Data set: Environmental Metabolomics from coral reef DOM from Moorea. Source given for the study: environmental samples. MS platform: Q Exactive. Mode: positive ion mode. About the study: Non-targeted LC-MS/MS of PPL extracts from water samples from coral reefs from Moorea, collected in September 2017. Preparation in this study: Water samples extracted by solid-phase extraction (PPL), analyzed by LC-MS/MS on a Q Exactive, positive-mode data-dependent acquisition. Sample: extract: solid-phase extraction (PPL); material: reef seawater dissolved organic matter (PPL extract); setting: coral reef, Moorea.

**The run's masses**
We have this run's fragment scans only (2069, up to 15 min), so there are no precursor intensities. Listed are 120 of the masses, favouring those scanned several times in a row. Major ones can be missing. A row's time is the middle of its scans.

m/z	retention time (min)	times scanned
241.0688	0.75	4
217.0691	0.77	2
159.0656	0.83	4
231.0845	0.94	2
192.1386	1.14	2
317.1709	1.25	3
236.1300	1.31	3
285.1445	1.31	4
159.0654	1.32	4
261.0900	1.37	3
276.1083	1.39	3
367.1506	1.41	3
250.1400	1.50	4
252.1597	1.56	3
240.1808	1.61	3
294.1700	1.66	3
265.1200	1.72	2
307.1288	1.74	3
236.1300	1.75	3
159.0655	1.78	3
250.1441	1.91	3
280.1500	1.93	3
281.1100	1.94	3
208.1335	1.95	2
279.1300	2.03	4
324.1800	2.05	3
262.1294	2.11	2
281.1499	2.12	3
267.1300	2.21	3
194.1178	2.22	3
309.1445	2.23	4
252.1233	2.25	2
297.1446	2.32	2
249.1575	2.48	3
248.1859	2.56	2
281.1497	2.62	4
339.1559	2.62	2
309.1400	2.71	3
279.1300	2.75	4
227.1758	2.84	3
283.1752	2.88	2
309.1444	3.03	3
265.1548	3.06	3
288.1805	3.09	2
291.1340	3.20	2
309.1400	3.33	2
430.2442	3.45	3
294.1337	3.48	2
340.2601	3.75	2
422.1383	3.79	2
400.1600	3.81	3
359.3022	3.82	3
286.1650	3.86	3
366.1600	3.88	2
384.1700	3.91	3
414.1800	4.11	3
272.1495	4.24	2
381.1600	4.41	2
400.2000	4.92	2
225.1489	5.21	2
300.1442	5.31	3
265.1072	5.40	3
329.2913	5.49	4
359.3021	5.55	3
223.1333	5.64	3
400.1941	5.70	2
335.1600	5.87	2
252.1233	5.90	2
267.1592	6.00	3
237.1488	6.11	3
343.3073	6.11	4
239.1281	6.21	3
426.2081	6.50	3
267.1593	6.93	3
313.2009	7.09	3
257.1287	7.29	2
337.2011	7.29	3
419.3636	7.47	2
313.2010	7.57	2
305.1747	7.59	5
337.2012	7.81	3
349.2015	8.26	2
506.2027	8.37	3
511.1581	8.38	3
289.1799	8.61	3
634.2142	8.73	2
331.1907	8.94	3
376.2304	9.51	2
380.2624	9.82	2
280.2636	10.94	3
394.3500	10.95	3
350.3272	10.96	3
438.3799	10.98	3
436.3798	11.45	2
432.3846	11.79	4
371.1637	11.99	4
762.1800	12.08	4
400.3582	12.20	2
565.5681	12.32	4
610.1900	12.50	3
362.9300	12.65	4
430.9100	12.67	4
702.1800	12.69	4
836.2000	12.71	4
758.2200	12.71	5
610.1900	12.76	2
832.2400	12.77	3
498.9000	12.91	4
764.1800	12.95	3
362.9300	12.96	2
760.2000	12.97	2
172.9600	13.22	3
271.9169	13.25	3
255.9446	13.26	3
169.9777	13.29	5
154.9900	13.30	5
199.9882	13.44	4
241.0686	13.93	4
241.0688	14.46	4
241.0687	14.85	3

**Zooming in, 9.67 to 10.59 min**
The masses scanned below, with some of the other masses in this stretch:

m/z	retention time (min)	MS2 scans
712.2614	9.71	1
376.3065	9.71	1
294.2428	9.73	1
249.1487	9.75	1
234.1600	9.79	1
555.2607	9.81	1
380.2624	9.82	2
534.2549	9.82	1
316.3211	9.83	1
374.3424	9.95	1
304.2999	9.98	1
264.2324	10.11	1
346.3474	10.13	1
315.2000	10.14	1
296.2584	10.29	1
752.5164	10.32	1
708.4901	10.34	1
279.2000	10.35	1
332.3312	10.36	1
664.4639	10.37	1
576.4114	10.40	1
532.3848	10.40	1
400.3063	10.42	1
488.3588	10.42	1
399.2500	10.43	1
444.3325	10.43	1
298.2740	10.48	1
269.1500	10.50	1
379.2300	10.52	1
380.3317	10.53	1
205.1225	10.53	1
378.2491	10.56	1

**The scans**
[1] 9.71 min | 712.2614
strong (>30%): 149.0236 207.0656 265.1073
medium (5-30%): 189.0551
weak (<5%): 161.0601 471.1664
Likely formula C36H38O14 ([M+NH4]+, ion C36H42NO14+). Estimated probability 0.99. Class: Carboxylic acids and derivatives.
Fragment ions: 149.0236 = C8H5O3+; 189.0551 = C11H9O3+; 207.0656 = C11H11O4+; 265.1073 = C14H17O5+

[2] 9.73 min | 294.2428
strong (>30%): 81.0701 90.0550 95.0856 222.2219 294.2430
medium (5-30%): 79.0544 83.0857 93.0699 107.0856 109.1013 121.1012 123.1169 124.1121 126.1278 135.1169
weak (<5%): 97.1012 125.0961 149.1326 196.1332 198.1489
Ion formula C18H32NO2+; adduct and structure open. Estimated probability 0.99.
Fragment ions: 79.0544 = C6H7+; 81.0701 = C6H9+; 83.0857 = C6H11+; 90.0550 = C3H8NO2+; 93.0699 = C7H9+; 95.0856 = C7H11+ (loss of C11H21NO2); 107.0856 = C8H11+ (loss of C10H21NO2); 109.1013 = C8H13+ (loss of C10H19NO2); 121.1012 = C9H13+ (loss of C9H19NO2); 123.1169 = C9H15+ (loss of C9H17NO2); 124.1121 = C8H14N+ (loss of C10H18O2); 126.1278 = C8H16N+ (loss of C10H16O2); 135.1169 = C10H15+ (loss of C8H17NO2); 222.2219 = C15H28N+ (loss of C3H4O2); 294.2430 = precursor

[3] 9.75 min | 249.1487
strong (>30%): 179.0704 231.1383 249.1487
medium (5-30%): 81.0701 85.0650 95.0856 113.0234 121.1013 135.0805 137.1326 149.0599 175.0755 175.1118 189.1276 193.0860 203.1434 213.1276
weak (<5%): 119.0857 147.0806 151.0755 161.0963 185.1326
Likely formula C15H20O3 ([M+H]+, ion C15H21O3+). Estimated probability 0.88.
Fragment ions: 81.0701 = C6H9+ (loss of C9H12O3); 85.0650 = C5H9O+ (loss of C10H12O2); 95.0856 = C7H11+ (loss of C8H10O3); 113.0234 = C5H5O3+ (loss of C10H16); 119.0857 = C9H11+ (loss of C6H10O3); 121.1013 = C9H13+ (loss of C6H8O3); 135.0805 = C9H11O+ (loss of C6H10O2); 137.1326 = C10H17+ (loss of C5H4O3); 147.0806 = C10H11O+ (loss of C5H10O2); 149.0599 = C9H9O2+ (loss of C6H12O); 151.0755 = C9H11O2+ (loss of C6H10O); 161.0963 = C11H13O+ (loss of C4H8O2); 175.0755 = C11H11O2+ (loss of C4H10O); 175.1118 = C12H15O+ (loss of C3H6O2); 179.0704 = C10H11O3+ (loss of C5H10); 185.1326 = C14H17+ (loss of CH2O2 + H2O); 189.1276 = C13H17O+ (loss of C2H4O2); 193.0860 = C11H13O3+ (loss of C4H8); 203.1434 = C14H19O+ (loss of CH2O2); 213.1276 = C15H17O+ (loss of 2 H2O); 231.1383 = C15H19O2+ (loss of H2O); 249.1487 = precursor

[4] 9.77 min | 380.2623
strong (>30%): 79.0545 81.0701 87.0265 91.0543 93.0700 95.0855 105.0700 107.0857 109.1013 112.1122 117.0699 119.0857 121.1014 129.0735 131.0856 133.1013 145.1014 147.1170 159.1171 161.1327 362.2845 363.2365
Tentative composition C22H38NO2S+. Estimated probability 0.84.
Fragment ions: 79.0545 = C6H7+; 81.0701 = C6H9+; 87.0265 = C4H7S+; 91.0543 = C7H7+; 93.0700 = C7H9+; 95.0855 = C7H11+; 105.0700 = C8H9+; 107.0857 = C8H11+; 109.1013 = C8H13+; 117.0699 = C9H9+; 119.0857 = C9H11+; 121.1014 = C9H13+; 129.0735 = C7H13S+; 131.0856 = C10H11+; 133.1013 = C10H13+; 145.1014 = C11H13+; 147.1170 = C11H15+; 159.1171 = C12H15+; 161.1327 = C12H17+; 363.2365 = C22H35O2S+ (loss of NH3)

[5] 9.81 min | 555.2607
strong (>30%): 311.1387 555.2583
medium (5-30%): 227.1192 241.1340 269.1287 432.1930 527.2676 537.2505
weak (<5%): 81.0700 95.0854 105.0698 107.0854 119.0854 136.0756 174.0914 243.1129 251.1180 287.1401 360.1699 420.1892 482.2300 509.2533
Ion formula C32H35N4O5+; adduct and structure open. Estimated probability 0.99. Class: Tetrapyrroles and derivatives.
Fragment ions: 81.0700 = C6H9+; 95.0854 = C7H11+; 105.0698 = C8H9+; 107.0854 = C8H11+; 119.0854 = C9H11+; 136.0756 = C8H10NO+; 174.0914 = C11H12NO+; 227.1192 = C14H15N2O+; 241.1340 = C15H17N2O+; 243.1129 = C14H15N2O2+; 251.1180 = C16H15N2O+; 269.1287 = C16H17N2O2+; 287.1401 = C16H19N2O3+; 311.1387 = C18H19N2O3+; 432.1930 = C25H26N3O4+ (loss of C7H9NO); 527.2676 = C31H35N4O4+ (loss of CO); 537.2505 = C32H33N4O4+ (loss of H2O); 555.2583 = precursor

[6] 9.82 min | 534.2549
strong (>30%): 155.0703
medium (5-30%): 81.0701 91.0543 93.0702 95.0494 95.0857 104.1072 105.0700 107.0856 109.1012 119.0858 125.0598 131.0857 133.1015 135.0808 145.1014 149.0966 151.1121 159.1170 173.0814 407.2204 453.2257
Ion formula C24H40NO12+; adduct and structure open. Estimated probability 0.97.
Fragment ions: 81.0701 = C6H9+; 91.0543 = C7H7+; 93.0702 = C7H9+; 95.0494 = C6H7O+; 95.0857 = C7H11+; 105.0700 = C8H9+; 107.0856 = C8H11+; 109.1012 = C8H13+; 119.0858 = C9H11+; 125.0598 = C7H9O2+; 131.0857 = C10H11+; 133.1015 = C10H13+; 135.0808 = C9H11O+; 145.1014 = C11H13+; 149.0966 = C10H13O+; 151.1121 = C10H15O+; 155.0703 = C8H11O3+; 159.1170 = C12H15+; 173.0814 = C8H13O4+

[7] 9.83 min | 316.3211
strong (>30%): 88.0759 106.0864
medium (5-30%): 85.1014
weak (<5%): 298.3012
Ion formula C19H42NO2+; adduct and structure open. Estimated probability 1.00.
Fragment ions: 85.1014 = C6H13+

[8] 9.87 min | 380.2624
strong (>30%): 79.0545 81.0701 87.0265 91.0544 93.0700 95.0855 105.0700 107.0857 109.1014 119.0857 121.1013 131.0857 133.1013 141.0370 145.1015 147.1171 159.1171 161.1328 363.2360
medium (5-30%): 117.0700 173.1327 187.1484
Tentative composition C22H38NO2S+. Estimated probability 0.84.
Fragment ions: 79.0545 = C6H7+; 81.0701 = C6H9+; 87.0265 = C4H7S+; 91.0544 = C7H7+; 93.0700 = C7H9+; 95.0855 = C7H11+; 105.0700 = C8H9+; 107.0857 = C8H11+; 109.1014 = C8H13+; 117.0700 = C9H9+; 119.0857 = C9H11+; 121.1013 = C9H13+; 131.0857 = C10H11+; 133.1013 = C10H13+; 141.0370 = C7H9OS+; 145.1015 = C11H13+; 147.1171 = C11H15+; 159.1171 = C12H15+; 161.1328 = C12H17+; 173.1327 = C13H17+; 187.1484 = C14H19+ (loss of C8H19NO2S); 363.2360 = C22H35O2S+ (loss of NH3)

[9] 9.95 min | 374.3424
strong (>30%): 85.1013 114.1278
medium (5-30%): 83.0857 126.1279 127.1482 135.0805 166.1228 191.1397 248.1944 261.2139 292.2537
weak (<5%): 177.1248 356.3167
Likely formula C25H43NO ([M+H]+, ion C25H44NO+). Estimated probability 0.88.
Fragment ions: 83.0857 = C6H11+; 85.1013 = C6H13+; 114.1278 = C7H16N+; 126.1279 = C8H16N+; 127.1482 = C9H19+; 135.0805 = C9H11O+; 166.1228 = C10H16NO+

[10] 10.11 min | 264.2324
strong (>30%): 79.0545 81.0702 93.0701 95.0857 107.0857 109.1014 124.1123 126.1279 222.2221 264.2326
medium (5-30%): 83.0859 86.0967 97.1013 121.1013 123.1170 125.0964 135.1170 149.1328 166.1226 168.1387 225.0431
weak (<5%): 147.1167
Ion formula C17H30NO+; adduct and structure open. Estimated probability 0.99.
Fragment ions: 79.0545 = C6H7+ (loss of C11H23NO); 81.0702 = C6H9+ (loss of C11H21NO); 83.0859 = C6H11+ (loss of C11H19NO); 86.0967 = C5H12N+ (loss of C12H18O); 93.0701 = C7H9+ (loss of C10H21NO); 95.0857 = C7H11+ (loss of C10H19NO); 97.1013 = C7H13+ (loss of C10H17NO); 107.0857 = C8H11+ (loss of C9H19NO); 109.1014 = C8H13+ (loss of C9H17NO); 121.1013 = C9H13+ (loss of C8H17NO); 123.1170 = C9H15+ (loss of C8H15NO); 124.1123 = C8H14N+ (loss of C9H16O); 125.0964 = C8H13O+ (loss of C9H17N); 126.1279 = C8H16N+ (loss of C9H14O); 135.1170 = C10H15+ (loss of C7H15NO); 147.1167 = C11H15+ (loss of C6H15NO); 149.1328 = C11H17+ (loss of C6H13NO); 166.1226 = C10H16NO+ (loss of C7H14); 168.1387 = C10H18NO+ (loss of C7H12); 222.2221 = C15H28N+ (loss of C2H2O); 264.2326 = precursor

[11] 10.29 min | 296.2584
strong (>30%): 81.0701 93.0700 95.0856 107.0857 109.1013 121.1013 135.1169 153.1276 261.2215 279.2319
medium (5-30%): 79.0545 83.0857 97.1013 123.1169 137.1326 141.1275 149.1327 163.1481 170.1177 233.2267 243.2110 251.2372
Ion formula C18H34NO2+; adduct and structure open. Estimated probability 1.00.
Fragment ions: 79.0545 = C6H7+; 81.0701 = C6H9+; 83.0857 = C6H11+; 93.0700 = C7H9+; 95.0856 = C7H11+; 97.1013 = C7H13+ (loss of C11H21NO2); 107.0857 = C8H11+ (loss of C10H23NO2); 109.1013 = C8H13+ (loss of C10H21NO2); 121.1013 = C9H13+ (loss of C9H21NO2); 123.1169 = C9H15+ (loss of C9H19NO2); 135.1169 = C10H15+ (loss of C8H19NO2); 137.1326 = C10H17+ (loss of C8H17NO2); 141.1275 = C9H17O+ (loss of C9H17NO); 149.1327 = C11H17+ (loss of C7H17NO2); 153.1276 = C10H17O+ (loss of C8H17NO); 163.1481 = C12H19+ (loss of C6H15NO2); 170.1177 = C9H16NO2+ (loss of C9H18); 233.2267 = C17H29+ (loss of CH5NO2); 243.2110 = C18H27+ (loss of 2 H2O + NH3); 251.2372 = C17H31O+ (loss of CH3NO); 261.2215 = C18H29O+ (loss of H2O + NH3); 279.2319 = C18H31O2+ (loss of NH3)

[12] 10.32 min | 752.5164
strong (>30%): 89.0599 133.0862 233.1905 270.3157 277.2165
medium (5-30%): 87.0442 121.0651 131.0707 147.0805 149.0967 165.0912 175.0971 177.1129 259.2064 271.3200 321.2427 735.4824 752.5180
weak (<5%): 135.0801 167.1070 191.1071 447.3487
Ion formula C38H74NO13+; adduct and structure open. Estimated probability 0.99.
Fragment ions: 87.0442 = C4H7O2+; 89.0599 = C4H9O2+; 121.0651 = C8H9O+; 131.0707 = C6H11O3+; 133.0862 = C6H13O3+; 135.0801 = C9H11O+; 147.0805 = C10H11O+; 149.0967 = C10H13O+; 165.0912 = C10H13O2+; 167.1070 = C10H15O2+; 175.0971 = C8H15O4+; 177.1129 = C8H17O4+; 191.1071 = C12H15O2+; 233.1905 = C16H25O+; 259.2064 = C18H27O+; 270.3157 = C18H40N+; 277.2165 = C18H29O2+; 321.2427 = C20H33O3+; 752.5180 = precursor

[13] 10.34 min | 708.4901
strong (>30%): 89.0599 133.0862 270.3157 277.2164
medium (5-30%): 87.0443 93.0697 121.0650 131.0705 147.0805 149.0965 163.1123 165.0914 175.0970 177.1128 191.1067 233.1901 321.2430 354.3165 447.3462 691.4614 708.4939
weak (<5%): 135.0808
Ion formula C36H70NO12+; adduct and structure open. Estimated probability 0.98.
Fragment ions: 87.0443 = C4H7O2+; 89.0599 = C4H9O2+; 93.0697 = C7H9+; 121.0650 = C8H9O+; 131.0705 = C6H11O3+; 133.0862 = C6H13O3+; 135.0808 = C9H11O+; 147.0805 = C10H11O+; 149.0965 = C10H13O+; 163.1123 = C11H15O+; 165.0914 = C10H13O2+; 175.0970 = C8H15O4+; 177.1128 = C8H17O4+; 191.1067 = C12H15O2+; 233.1901 = C16H25O+; 270.3157 = C18H40N+; 277.2164 = C18H29O2+; 321.2430 = C20H33O3+; 354.3165 = C25H40N+; 708.4939 = precursor

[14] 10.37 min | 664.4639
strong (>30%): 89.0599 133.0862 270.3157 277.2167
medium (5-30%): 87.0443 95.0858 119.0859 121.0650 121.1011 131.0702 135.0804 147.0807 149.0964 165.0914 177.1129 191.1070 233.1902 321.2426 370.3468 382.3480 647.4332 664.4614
Ion formula C34H66NO11+; adduct and structure open. Estimated probability 1.00.
Fragment ions: 87.0443 = C4H7O2+; 89.0599 = C4H9O2+; 95.0858 = C7H11+; 119.0859 = C9H11+; 121.0650 = C8H9O+; 121.1011 = C9H13+; 131.0702 = C6H11O3+; 133.0862 = C6H13O3+; 135.0804 = C9H11O+; 147.0807 = C10H11O+; 149.0964 = C10H13O+; 165.0914 = C10H13O2+; 177.1129 = C8H17O4+; 191.1070 = C12H15O2+; 233.1902 = C16H25O+; 270.3157 = C18H40N+; 277.2167 = C18H29O2+; 321.2426 = C20H33O3+; 664.4614 = precursor

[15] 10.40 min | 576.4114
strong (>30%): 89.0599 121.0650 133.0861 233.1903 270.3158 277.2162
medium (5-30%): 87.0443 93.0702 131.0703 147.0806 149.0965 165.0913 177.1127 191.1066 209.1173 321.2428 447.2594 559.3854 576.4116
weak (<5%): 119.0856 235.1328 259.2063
Ion formula C30H58NO9+; adduct and structure open. Estimated probability 1.00.
Fragment ions: 87.0443 = C4H7O2+; 89.0599 = C4H9O2+; 93.0702 = C7H9+; 119.0856 = C9H11+; 121.0650 = C8H9O+; 131.0703 = C6H11O3+; 133.0861 = C6H13O3+; 147.0806 = C10H11O+; 149.0965 = C10H13O+; 165.0913 = C10H13O2+; 177.1127 = C8H17O4+; 191.1066 = C12H15O2+; 209.1173 = C12H17O3+; 233.1903 = C16H25O+; 235.1328 = C14H19O3+; 259.2063 = C18H27O+; 270.3158 = C18H40N+; 277.2162 = C18H29O2+; 447.2594 = C22H39O9+ (loss of C8H19N); 559.3854 = C30H55O9+ (loss of NH3); 576.4116 = precursor

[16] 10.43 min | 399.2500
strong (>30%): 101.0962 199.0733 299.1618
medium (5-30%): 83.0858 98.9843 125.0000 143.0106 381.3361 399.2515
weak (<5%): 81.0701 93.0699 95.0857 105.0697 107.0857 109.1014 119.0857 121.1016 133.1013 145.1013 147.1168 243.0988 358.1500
C18H39O7P, [M+H]+: Tri(butoxyethyl)phosphate or an isomer (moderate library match). CCCCOCCOP(=O)(OCCOCCCC)OCCOCCCC.
Fragment ions: 83.0858 = C6H11+; 98.9843 = H4O4P+; 101.0962 = C6H13O+; 125.0000 = C2H6O4P+; 143.0106 = C2H8O5P+; 199.0733 = C6H16O5P+; 243.0988 = C8H20O6P+ (loss of C10H20O); 299.1618 = C12H28O6P+ (loss of C6H12O); 399.2515 = precursor

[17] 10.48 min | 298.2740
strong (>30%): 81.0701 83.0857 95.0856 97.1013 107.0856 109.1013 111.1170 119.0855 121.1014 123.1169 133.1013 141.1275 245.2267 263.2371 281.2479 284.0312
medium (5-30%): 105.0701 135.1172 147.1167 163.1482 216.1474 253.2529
Ion formula C18H36NO2+; adduct and structure open. Estimated probability 1.00. Class: Fatty Acyls.
Fragment ions: 81.0701 = C6H9+; 83.0857 = C6H11+; 95.0856 = C7H11+; 97.1013 = C7H13+; 105.0701 = C8H9+; 107.0856 = C8H11+; 109.1013 = C8H13+ (loss of C10H23NO2); 111.1170 = C8H15+ (loss of C10H21NO2); 119.0855 = C9H11+; 121.1014 = C9H13+; 123.1169 = C9H15+ (loss of C9H21NO2); 133.1013 = C10H13+; 135.1172 = C10H15+; 141.1275 = C9H17O+ (loss of C9H19NO); 147.1167 = C11H15+; 163.1482 = C12H19+; 245.2267 = C18H29+ (loss of 2 H2O + NH3); 253.2529 = C17H33O+ (loss of CH3NO); 263.2371 = C18H31O+ (loss of H2O + NH3); 281.2479 = C18H33O2+ (loss of NH3)

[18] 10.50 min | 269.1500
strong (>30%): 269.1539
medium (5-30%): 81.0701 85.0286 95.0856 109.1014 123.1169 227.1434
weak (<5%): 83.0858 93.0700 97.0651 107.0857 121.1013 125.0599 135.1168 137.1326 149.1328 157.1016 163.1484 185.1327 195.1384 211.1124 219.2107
Small ions: 163.1484 C12H19+, 157.1016 C12H13+, 149.1328 C11H17+, 137.1326 C10H17+, 135.1168 C10H15+, 125.0599 C7H9O2+, 123.1169 C9H15+, 121.1013 C9H13+, 109.1014 C8H13+, 107.0857 C8H11+, 97.0651 C6H9O+, 95.0856 C7H11+, 93.0700 C7H9+, 85.0286 C4H5O2+, 83.0858 C6H11+, 81.0701 C6H9+. No formula scored well. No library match.

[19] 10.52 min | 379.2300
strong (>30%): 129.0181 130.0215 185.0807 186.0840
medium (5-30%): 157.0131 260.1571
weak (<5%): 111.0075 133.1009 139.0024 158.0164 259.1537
Small ions: 157.0131 C6H5O5+, 129.0181 C5H5O4+. No formula scored well. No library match.

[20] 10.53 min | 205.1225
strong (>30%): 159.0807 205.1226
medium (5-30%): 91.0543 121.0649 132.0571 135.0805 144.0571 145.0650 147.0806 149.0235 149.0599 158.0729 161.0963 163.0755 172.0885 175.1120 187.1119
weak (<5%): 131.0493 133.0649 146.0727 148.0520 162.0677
Ion formula C13H17O2+; adduct and structure open. Estimated probability 0.99.
Fragment ions: 91.0543 = C7H7+ (loss of C6H10O2); 121.0649 = C8H9O+ (loss of C5H8O); 131.0493 = C9H7O+ (loss of C4H10O); 132.0571 = C9H8O+•; 133.0649 = C9H9O+ (loss of C4H8O); 135.0805 = C9H11O+ (loss of C4H6O); 144.0571 = C10H8O+•; 145.0650 = C10H9O+ (loss of C3H8O); 147.0806 = C10H11O+ (loss of C3H6O); 148.0520 = C9H8O2+•; 149.0599 = C9H9O2+ (loss of C4H8); 158.0729 = C11H10O+•; 159.0807 = C11H11O+ (loss of C2H6O); 161.0963 = C11H13O+ (loss of C2H4O); 163.0755 = C10H11O2+ (loss of C3H6); 172.0885 = C12H12O+•; 175.1120 = C12H15O+ (loss of CH2O); 187.1119 = C13H15O+ (loss of H2O); 205.1226 = precursor

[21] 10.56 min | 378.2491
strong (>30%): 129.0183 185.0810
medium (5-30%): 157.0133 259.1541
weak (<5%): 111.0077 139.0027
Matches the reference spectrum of Tributyl citrate. Formula C18H32O7, ion [M+NH4]+, structure CCCCOC(=O)CC(O)(CC(=O)OCCCC)C(=O)OCCCC.
Fragment ions: 111.0077 = C5H3O3+; 129.0183 = C5H5O4+; 157.0133 = C6H5O5+; 185.0810 = C9H13O4+; 259.1541 = C13H23O5+ (loss of C5H13NO2)

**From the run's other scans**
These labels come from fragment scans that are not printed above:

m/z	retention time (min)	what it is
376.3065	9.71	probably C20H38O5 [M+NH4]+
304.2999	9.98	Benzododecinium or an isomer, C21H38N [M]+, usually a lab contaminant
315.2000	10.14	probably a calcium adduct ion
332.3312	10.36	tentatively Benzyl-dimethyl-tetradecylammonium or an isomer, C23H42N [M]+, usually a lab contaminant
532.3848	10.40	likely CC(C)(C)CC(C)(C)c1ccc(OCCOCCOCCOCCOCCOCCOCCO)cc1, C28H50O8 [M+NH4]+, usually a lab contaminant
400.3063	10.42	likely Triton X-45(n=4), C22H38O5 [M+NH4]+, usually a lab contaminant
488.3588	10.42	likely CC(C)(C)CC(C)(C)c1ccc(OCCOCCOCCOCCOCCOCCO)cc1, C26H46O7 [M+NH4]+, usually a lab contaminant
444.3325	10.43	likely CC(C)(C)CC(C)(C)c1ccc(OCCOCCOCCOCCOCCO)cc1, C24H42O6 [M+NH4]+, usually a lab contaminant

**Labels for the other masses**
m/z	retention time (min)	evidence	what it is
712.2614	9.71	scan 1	probably C36H38O14 [M+NH4]+
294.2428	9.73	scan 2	C18H32NO2+
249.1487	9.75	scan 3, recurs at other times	probably C15H20O3 [M+H]+ (perhaps background, or a peak's tail)
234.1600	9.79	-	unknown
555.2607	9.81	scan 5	C32H35N4O5+
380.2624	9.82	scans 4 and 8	tentatively C22H38NO2S+
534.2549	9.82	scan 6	C24H40NO12+
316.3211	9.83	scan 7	C19H42NO2+
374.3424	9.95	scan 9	probably C25H43NO [M+H]+
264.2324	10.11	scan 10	C17H30NO+
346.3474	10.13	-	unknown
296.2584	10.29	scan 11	C18H34NO2+
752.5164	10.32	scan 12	C38H74NO13+
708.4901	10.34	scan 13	C36H70NO12+
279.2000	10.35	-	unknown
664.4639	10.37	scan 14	C34H66NO11+
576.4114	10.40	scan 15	C30H58NO9+, in a PEG-type series, so probably a contaminant
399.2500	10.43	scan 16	tentatively Tri(butoxyethyl)phosphate or an isomer, C18H39O7P [M+H]+, usually a lab contaminant
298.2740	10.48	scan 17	C18H36NO2+
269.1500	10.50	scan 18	unknown
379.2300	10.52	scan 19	unknown
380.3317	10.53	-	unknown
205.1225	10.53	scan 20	C13H17O2+
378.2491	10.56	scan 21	putatively Tributyl citrate, C18H32O7 [M+NH4]+, usually a lab contaminant